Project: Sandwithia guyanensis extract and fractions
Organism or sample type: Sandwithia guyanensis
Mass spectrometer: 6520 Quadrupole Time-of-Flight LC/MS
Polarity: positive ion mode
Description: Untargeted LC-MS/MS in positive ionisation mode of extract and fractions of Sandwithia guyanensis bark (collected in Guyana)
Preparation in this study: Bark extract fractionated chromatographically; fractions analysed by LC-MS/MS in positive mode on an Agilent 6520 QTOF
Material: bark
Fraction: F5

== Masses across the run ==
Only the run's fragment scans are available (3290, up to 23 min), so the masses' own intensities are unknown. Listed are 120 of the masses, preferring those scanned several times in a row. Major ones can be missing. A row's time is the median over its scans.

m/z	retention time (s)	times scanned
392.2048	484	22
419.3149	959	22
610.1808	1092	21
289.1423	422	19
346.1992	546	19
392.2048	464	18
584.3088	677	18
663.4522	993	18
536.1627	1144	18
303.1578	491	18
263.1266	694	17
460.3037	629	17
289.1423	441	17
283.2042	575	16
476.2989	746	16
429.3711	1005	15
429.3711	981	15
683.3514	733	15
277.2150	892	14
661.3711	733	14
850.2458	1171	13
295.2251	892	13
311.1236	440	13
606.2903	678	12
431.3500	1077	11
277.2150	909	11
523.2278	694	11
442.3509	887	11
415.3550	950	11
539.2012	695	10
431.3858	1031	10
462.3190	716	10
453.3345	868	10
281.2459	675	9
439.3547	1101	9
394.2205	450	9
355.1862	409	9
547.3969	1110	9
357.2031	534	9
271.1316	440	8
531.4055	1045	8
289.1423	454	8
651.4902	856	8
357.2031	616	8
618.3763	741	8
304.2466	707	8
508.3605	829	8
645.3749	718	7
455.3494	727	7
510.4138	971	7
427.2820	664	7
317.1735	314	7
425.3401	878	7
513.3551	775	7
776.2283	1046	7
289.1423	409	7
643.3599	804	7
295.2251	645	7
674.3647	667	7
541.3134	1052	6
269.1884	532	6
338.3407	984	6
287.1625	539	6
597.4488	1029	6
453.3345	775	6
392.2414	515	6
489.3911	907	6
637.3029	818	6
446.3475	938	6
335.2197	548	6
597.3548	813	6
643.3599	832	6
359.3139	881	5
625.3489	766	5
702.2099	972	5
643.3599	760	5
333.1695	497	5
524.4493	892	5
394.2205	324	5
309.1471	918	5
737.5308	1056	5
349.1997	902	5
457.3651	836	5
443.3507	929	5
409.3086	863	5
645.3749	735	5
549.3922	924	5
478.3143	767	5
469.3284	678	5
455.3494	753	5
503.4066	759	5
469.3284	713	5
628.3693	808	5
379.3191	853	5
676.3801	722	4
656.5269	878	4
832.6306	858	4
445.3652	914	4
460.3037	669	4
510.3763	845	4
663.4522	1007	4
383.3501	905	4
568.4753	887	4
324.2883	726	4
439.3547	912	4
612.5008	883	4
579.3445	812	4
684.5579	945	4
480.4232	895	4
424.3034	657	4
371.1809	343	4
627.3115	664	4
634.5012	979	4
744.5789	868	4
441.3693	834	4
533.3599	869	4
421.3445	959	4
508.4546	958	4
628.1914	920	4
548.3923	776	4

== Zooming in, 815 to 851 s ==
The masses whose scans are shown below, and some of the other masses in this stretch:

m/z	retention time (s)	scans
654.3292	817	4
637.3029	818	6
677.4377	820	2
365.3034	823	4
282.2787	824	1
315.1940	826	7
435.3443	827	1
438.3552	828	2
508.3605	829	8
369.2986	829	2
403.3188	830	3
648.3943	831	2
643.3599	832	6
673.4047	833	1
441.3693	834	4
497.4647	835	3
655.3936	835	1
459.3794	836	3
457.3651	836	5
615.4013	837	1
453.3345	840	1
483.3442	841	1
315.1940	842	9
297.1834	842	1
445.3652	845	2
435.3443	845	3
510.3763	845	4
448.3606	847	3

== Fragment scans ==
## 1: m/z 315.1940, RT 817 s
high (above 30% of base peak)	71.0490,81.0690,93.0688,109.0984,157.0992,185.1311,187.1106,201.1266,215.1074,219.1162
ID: Composition C20H27O3+; not identified further. Much of the strong signal is not assigned to this ion.

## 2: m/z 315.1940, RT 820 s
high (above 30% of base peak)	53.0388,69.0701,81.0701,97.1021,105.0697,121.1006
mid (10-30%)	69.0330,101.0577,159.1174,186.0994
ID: Composition C20H27O3+; not identified further.
Candidates for C20H26O3 [M+H]+, with the chance of each:
  0.16 4-Oxoretinoic acid, CC(C=CC1=C(C)C(=O)CCC1(C)C)=CC=CC(C)=CC(=O)O
  0.03 Jolkinolide A, CC1=C2C(=CC3C4(C)CCCC(C)(C)C4CCC34OC24)OC1=O
  0.03 CC1=C(CCc2ccoc2)C2(C)CCCC(C)(C)C2=COC1=O
  0.78 not listed
Annotated peaks:
  53.0388 = C4H5+
  69.0330 = C4H5O+
  69.0701 = C5H9+
  81.0701 = C6H9+
  97.1021 = C7H13+
  105.0697 = C8H9+
  159.1174 = C12H15+ loss of C8H12O3

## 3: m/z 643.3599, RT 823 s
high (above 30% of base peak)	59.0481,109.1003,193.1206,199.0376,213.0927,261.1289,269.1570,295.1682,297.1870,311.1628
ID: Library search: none. Formula: undetermined.

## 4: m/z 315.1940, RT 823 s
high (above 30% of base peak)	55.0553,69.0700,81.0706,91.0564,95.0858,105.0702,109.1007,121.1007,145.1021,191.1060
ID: C20H27O3+; most likely C20H26O3 as [M+H]+. No structure assigned.
Annotated peaks:
  69.0700 = C5H9+
  81.0706 = C6H9+
  95.0858 = C7H11+
  105.0702 = C8H9+
  109.1007 = C8H13+
  145.1021 = C11H13+ loss of C9H14O3
  191.1060 = C12H15O2+ loss of C8H12O

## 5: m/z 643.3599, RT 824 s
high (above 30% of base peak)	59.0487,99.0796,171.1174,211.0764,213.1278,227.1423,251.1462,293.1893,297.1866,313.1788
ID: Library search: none. Formula: undetermined. Low-mass fragments fit 171.1174 C13H15+, 59.0487 C3H7O+.

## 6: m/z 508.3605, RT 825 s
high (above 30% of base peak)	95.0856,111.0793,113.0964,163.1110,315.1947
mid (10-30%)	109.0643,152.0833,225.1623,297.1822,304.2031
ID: Tentative composition C29H50NO6+. This scan alone may not settle the call.
Annotated peaks:
  95.0856 = C7H11+
  109.0643 = C7H9O+
  113.0964 = C7H13O+
  152.0833 = C9H12O2+•
  163.1110 = C11H15O+
  304.2031 = C19H28O3+•

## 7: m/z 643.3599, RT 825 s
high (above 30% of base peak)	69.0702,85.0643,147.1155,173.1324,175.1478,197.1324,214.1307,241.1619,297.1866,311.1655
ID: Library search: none. Formula: undetermined. Low-mass fragments fit 173.1324 C13H17+, 69.0702 C5H9+.

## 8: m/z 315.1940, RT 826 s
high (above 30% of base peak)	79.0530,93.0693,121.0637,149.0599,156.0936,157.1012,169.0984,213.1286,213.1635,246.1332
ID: Tentative composition C20H27O3+.

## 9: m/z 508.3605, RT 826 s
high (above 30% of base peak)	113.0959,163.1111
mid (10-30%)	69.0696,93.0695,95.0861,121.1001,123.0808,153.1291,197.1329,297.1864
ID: Tentative composition C29H50NO6+.
Annotated peaks:
  69.0696 = C5H9+
  93.0695 = C7H9+
  95.0861 = C7H11+
  113.0959 = C7H13O+
  123.0808 = C8H11O+
  163.1111 = C11H15O+
  197.1329 = C15H17+

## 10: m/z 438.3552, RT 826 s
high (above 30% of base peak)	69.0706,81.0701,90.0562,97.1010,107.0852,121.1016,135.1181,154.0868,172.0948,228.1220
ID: Tentative composition C26H48NO4+.

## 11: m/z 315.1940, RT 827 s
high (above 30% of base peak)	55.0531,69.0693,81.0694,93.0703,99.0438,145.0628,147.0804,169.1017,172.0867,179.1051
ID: Composition C20H27O3+; not identified further.
Annotated peaks:
  69.0693 = C5H9+
  81.0694 = C6H9+
  93.0703 = C7H9+
  99.0438 = C5H7O2+
  147.0804 = C10H11O+ loss of C10H16O2
  169.1017 = C13H13+ loss of C7H14O3

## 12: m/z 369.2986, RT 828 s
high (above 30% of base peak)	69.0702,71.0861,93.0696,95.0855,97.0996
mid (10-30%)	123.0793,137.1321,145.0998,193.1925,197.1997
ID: Composition C22H41O4+; not identified further.
Annotated peaks:
  69.0702 = C5H9+
  71.0861 = C5H11+
  93.0696 = C7H9+
  95.0855 = C7H11+
  137.1321 = C10H17+

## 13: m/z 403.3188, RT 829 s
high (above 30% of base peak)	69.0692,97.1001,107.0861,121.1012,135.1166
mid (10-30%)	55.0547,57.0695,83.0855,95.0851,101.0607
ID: Composition C26H43O3+; not identified further.
Annotated peaks:
  55.0547 = C4H7+
  57.0695 = C4H9+
  69.0692 = C5H9+
  83.0855 = C6H11+
  95.0851 = C7H11+
  101.0607 = C5H9O2+
  107.0861 = C8H11+
  135.1166 = C10H15+

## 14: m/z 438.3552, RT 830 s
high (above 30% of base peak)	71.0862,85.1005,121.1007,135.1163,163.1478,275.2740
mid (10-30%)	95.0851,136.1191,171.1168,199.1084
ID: Tentative composition C26H48NO4+.
Candidates for C26H44O4 [M+NH4]+, with the chance of each:
  0.06 Obeticholic acid, CCC1C(O)C2C3CCC(C(C)CCC(=O)O)C3(C)CCC2C2(C)CCC(O)CC12
  0.04 CCC1(O)CC2CC(O)CCC2(C)C2CCC3(C)C(C(C)CCC(=O)O)CCC3C21
  0.90 not listed
Annotated peaks:
  71.0862 = C5H11+
  85.1005 = C6H13+
  95.0851 = C7H11+
  135.1163 = C10H15+
  163.1478 = C12H19+
  171.1168 = C13H15+
  275.2740 = C20H35+ loss of C6H13NO4

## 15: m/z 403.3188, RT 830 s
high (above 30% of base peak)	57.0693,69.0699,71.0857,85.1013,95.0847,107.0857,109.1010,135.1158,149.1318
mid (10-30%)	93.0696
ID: Composition C26H43O3+; not identified further. This scan alone may not settle the call.
Annotated peaks:
  57.0693 = C4H9+
  69.0699 = C5H9+
  71.0857 = C5H11+
  85.1013 = C6H13+
  93.0696 = C7H9+
  95.0847 = C7H11+
  107.0857 = C8H11+
  109.1010 = C8H13+
  149.1318 = C11H17+

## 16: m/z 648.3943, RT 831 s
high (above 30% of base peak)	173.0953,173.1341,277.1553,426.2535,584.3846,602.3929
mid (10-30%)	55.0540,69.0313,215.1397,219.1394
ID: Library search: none. Formula: undetermined. Precursor loses CH2O2 to 602.3929. Low-mass fragments fit 55.0540 C4H7+.

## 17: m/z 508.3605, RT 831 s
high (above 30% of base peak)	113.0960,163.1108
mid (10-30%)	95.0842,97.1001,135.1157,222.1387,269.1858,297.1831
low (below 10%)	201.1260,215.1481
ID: Tentative composition C29H50NO6+.
Annotated peaks:
  113.0960 = C7H13O+
  163.1108 = C11H15O+

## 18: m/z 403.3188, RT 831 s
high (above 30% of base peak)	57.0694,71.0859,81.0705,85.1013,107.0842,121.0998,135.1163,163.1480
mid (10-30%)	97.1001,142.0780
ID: Composition C26H43O3+; not identified further.
Annotated peaks:
  57.0694 = C4H9+
  71.0859 = C5H11+
  81.0705 = C6H9+
  85.1013 = C6H13+
  135.1163 = C10H15+
  142.0780 = C11H10+•
  163.1480 = C12H19+

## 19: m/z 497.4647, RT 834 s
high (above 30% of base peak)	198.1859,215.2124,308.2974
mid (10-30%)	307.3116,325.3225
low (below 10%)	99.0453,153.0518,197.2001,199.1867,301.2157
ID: C30H61N2O3+; most likely C30H60N2O3 as [M+H]+. No structure assigned.
Candidates for C30H60N2O3 [M+H]+, with the chance of each:
  0.48 N-[2-(decanoylamino)ethyl]-12-hydroxyoctadecanamide, CCCCCCCCCC(=O)NCCNC(=O)CCCCCCCCCCC(O)CCCCCC
  0.52 not listed
Annotated peaks:
  198.1859 = C12H24NO+
  215.2124 = C12H27N2O+
  307.3116 = C20H39N2+ loss of C10H22O3
  325.3225 = C20H41N2O+ loss of C10H20O2

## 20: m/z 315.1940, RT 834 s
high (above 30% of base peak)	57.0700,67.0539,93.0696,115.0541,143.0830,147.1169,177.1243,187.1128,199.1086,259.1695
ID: Composition C20H27O3+; not identified further.
Annotated peaks:
  57.0700 = C4H9+
  67.0539 = C5H7+
  93.0696 = C7H9+
  115.0541 = C9H7+
  147.1169 = C11H15+ loss of C9H12O3
  187.1128 = C13H15O+ loss of C7H12O2
  259.1695 = C17H23O2+ loss of C3H4O

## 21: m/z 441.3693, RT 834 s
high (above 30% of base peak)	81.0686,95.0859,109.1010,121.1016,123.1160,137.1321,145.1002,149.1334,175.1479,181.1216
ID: Composition C30H49O2+; not identified further.
Annotated peaks:
  95.0859 = C7H11+
  109.1010 = C8H13+
  123.1160 = C9H15+
  137.1321 = C10H17+
  149.1334 = C11H17+
  175.1479 = C13H19+
  181.1216 = C11H17O2+

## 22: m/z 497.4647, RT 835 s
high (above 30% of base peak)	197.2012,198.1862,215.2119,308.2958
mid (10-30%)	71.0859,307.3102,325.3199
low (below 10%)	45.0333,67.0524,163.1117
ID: C30H61N2O3+; most likely C30H60N2O3 as [M+H]+. No structure assigned. Likely class: Fatty Acyls.
Candidates for C30H60N2O3 [M+H]+, with the chance of each:
  0.48 N-[2-(decanoylamino)ethyl]-12-hydroxyoctadecanamide, CCCCCCCCCC(=O)NCCNC(=O)CCCCCCCCCCC(O)CCCCCC
  0.52 not listed
Annotated peaks:
  45.0333 = C2H5O+
  71.0859 = C5H11+
  163.1117 = C11H15O+
  197.2012 = C12H25N2+
  198.1862 = C12H24NO+
  215.2119 = C12H27N2O+
  307.3102 = C20H39N2+ loss of C10H22O3
  308.2958 = C20H38NO+ loss of C10H23NO2

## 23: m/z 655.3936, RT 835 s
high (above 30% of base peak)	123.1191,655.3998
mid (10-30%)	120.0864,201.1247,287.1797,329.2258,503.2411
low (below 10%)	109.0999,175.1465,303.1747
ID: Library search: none. Formula: undetermined.

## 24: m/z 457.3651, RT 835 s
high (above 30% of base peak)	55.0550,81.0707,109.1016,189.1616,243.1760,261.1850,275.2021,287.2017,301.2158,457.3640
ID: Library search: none. Formula: undetermined. Low-mass fragments fit 109.1016 C8H13+, 81.0707 C6H9+.

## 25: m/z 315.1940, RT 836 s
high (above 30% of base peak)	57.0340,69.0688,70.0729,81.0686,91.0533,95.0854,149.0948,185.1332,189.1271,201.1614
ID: Composition C20H27O3+; not identified further.

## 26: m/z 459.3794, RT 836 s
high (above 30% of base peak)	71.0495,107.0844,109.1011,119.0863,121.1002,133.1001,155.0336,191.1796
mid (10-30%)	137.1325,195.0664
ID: Tentative composition C30H51O3+.
Annotated peaks:
  71.0495 = C4H7O+
  109.1011 = C8H13+
  119.0863 = C9H11+
  137.1325 = C10H17+
  191.1796 = C14H23+

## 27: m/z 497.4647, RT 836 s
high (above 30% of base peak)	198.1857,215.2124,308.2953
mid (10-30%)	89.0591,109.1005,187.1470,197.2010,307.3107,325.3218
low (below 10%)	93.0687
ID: C30H61N2O3+; most likely C30H60N2O3 as [M+H]+. No structure assigned. Likely class: Fatty Acyls.
Candidates for C30H60N2O3 [M+H]+, with the chance of each:
  0.48 N-[2-(decanoylamino)ethyl]-12-hydroxyoctadecanamide, CCCCCCCCCC(=O)NCCNC(=O)CCCCCCCCCCC(O)CCCCCC
  0.52 not listed
Annotated peaks:
  109.1005 = C8H13+
  197.2010 = C12H25N2+
  198.1857 = C12H24NO+
  215.2124 = C12H27N2O+
  307.3107 = C20H39N2+ loss of C10H22O3
  308.2953 = C20H38NO+ loss of C10H23NO2
  325.3218 = C20H41N2O+ loss of C10H20O2

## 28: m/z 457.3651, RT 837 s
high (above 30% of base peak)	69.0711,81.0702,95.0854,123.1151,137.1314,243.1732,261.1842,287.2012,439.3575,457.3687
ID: Composition C30H49O3+; not identified further.
Annotated peaks:
  81.0702 = C6H9+
  95.0854 = C7H11+
  261.1842 = C17H25O2+ loss of C13H24O
  287.2012 = C19H27O2+ loss of C11H22O
  439.3575 = C30H47O2+ loss of H2O
  457.3687 = C30H49O3+ (precursor)

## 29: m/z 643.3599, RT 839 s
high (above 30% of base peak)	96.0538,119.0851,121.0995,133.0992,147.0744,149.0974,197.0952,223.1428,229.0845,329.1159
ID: Tentative composition C40H51O7+. Another ion of the same compound would help confirm this.

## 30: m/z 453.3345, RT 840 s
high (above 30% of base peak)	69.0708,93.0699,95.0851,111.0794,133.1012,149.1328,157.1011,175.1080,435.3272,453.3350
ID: Composition C30H45O3+; not identified further.
Candidates for C30H46O4 [M+H-H2O]+, with the chance of each:
  0.24 enoxolone, CC1(C(=O)O)CCC2(C)CCC3(C)C(=CC(=O)C4C5(C)CCC(O)C(C)(C)C5CCC43C)C2C1
  0.76 not listed
Annotated peaks:
  69.0708 = C5H9+
  93.0699 = C7H9+
  95.0851 = C7H11+
  133.1012 = C10H13+
  149.1328 = C11H17+
  157.1011 = C12H13+
  435.3272 = C30H43O2+ loss of H2O
  453.3350 = C30H45O3+ (precursor)

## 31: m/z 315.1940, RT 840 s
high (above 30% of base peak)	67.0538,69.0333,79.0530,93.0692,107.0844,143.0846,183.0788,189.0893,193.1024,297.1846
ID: Composition C20H27O3+; not identified further.

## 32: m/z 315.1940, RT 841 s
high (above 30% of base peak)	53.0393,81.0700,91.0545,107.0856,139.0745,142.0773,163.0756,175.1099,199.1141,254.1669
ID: Composition C20H27O3+; not identified further.

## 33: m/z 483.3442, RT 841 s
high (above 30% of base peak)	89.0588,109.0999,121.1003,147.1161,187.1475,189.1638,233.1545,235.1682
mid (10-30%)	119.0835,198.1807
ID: Composition C31H47O4+; not identified further.
Annotated peaks:
  147.1161 = C11H15+
  187.1475 = C14H19+
  189.1638 = C14H21+
  233.1545 = C15H21O2+

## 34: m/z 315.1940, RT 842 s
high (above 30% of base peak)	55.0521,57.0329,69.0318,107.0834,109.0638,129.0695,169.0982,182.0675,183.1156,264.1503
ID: Composition C20H27O3+; not identified further.

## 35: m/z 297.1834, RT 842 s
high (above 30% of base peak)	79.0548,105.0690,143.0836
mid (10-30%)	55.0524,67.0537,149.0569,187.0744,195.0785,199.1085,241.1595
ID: Tentative composition C20H25O2+.

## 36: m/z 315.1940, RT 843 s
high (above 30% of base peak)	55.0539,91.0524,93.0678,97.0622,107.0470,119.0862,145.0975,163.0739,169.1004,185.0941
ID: Composition C20H27O3+; not identified further. Much of the strong signal is not assigned to this ion.

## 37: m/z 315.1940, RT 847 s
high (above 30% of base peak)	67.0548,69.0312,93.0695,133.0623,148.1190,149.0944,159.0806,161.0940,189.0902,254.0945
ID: Composition C20H27O3+; not identified further. Much of the strong signal is not assigned to this ion.

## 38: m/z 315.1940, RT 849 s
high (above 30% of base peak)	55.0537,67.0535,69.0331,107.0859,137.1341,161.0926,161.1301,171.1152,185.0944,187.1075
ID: Tentative composition C20H27O3+. Much of the strong signal is not assigned to this ion.

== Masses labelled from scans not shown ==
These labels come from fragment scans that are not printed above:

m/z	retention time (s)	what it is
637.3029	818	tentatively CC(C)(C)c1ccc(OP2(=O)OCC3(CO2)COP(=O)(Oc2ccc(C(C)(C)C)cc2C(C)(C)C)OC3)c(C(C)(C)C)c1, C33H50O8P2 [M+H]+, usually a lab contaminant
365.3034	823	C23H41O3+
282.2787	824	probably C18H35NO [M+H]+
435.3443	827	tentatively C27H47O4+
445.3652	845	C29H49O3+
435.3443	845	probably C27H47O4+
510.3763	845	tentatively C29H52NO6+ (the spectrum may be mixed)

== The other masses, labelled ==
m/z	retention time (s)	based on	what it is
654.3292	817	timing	probably [M+NH4]+ of the molecule that gives 637.3029 (C33H50O8P2), usually a lab contaminant
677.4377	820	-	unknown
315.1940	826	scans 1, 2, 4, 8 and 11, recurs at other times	probably C20H26O3 [M+H]+ (perhaps background, or a peak's tail)
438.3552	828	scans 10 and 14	tentatively C26H48NO4+
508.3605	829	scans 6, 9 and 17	tentatively C29H50NO6+
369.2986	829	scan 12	C22H41O4+
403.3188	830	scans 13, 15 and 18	C26H43O3+
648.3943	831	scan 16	unknown
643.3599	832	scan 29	tentatively C40H51O7+
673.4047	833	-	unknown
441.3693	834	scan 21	C30H49O2+
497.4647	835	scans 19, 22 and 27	probably C30H60N2O3 [M+H]+
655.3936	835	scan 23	unknown
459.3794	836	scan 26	tentatively C30H51O3+
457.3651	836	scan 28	C30H49O3+
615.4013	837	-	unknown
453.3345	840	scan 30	C30H45O3+
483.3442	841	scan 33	C31H47O4+
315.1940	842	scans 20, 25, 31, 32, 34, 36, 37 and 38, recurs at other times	C20H27O3+ (perhaps background, or a peak's tail)
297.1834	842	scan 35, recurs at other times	tentatively C20H25O2+ (perhaps background, or a peak's tail)
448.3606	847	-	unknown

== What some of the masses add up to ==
- At 818 s, 2 masses probably come from one molecule, tentatively CC(C)(C)c1ccc(OP2(=O)OCC3(CO2)COP(=O)(Oc2ccc(C(C)(C)C)cc2C(C)(C)C)OC3)c(C(C)(C)C)c1 (C33H50O8P2), usually a lab contaminant: 637.3029 [M+H]+ and 654.3292 [M+NH4]+.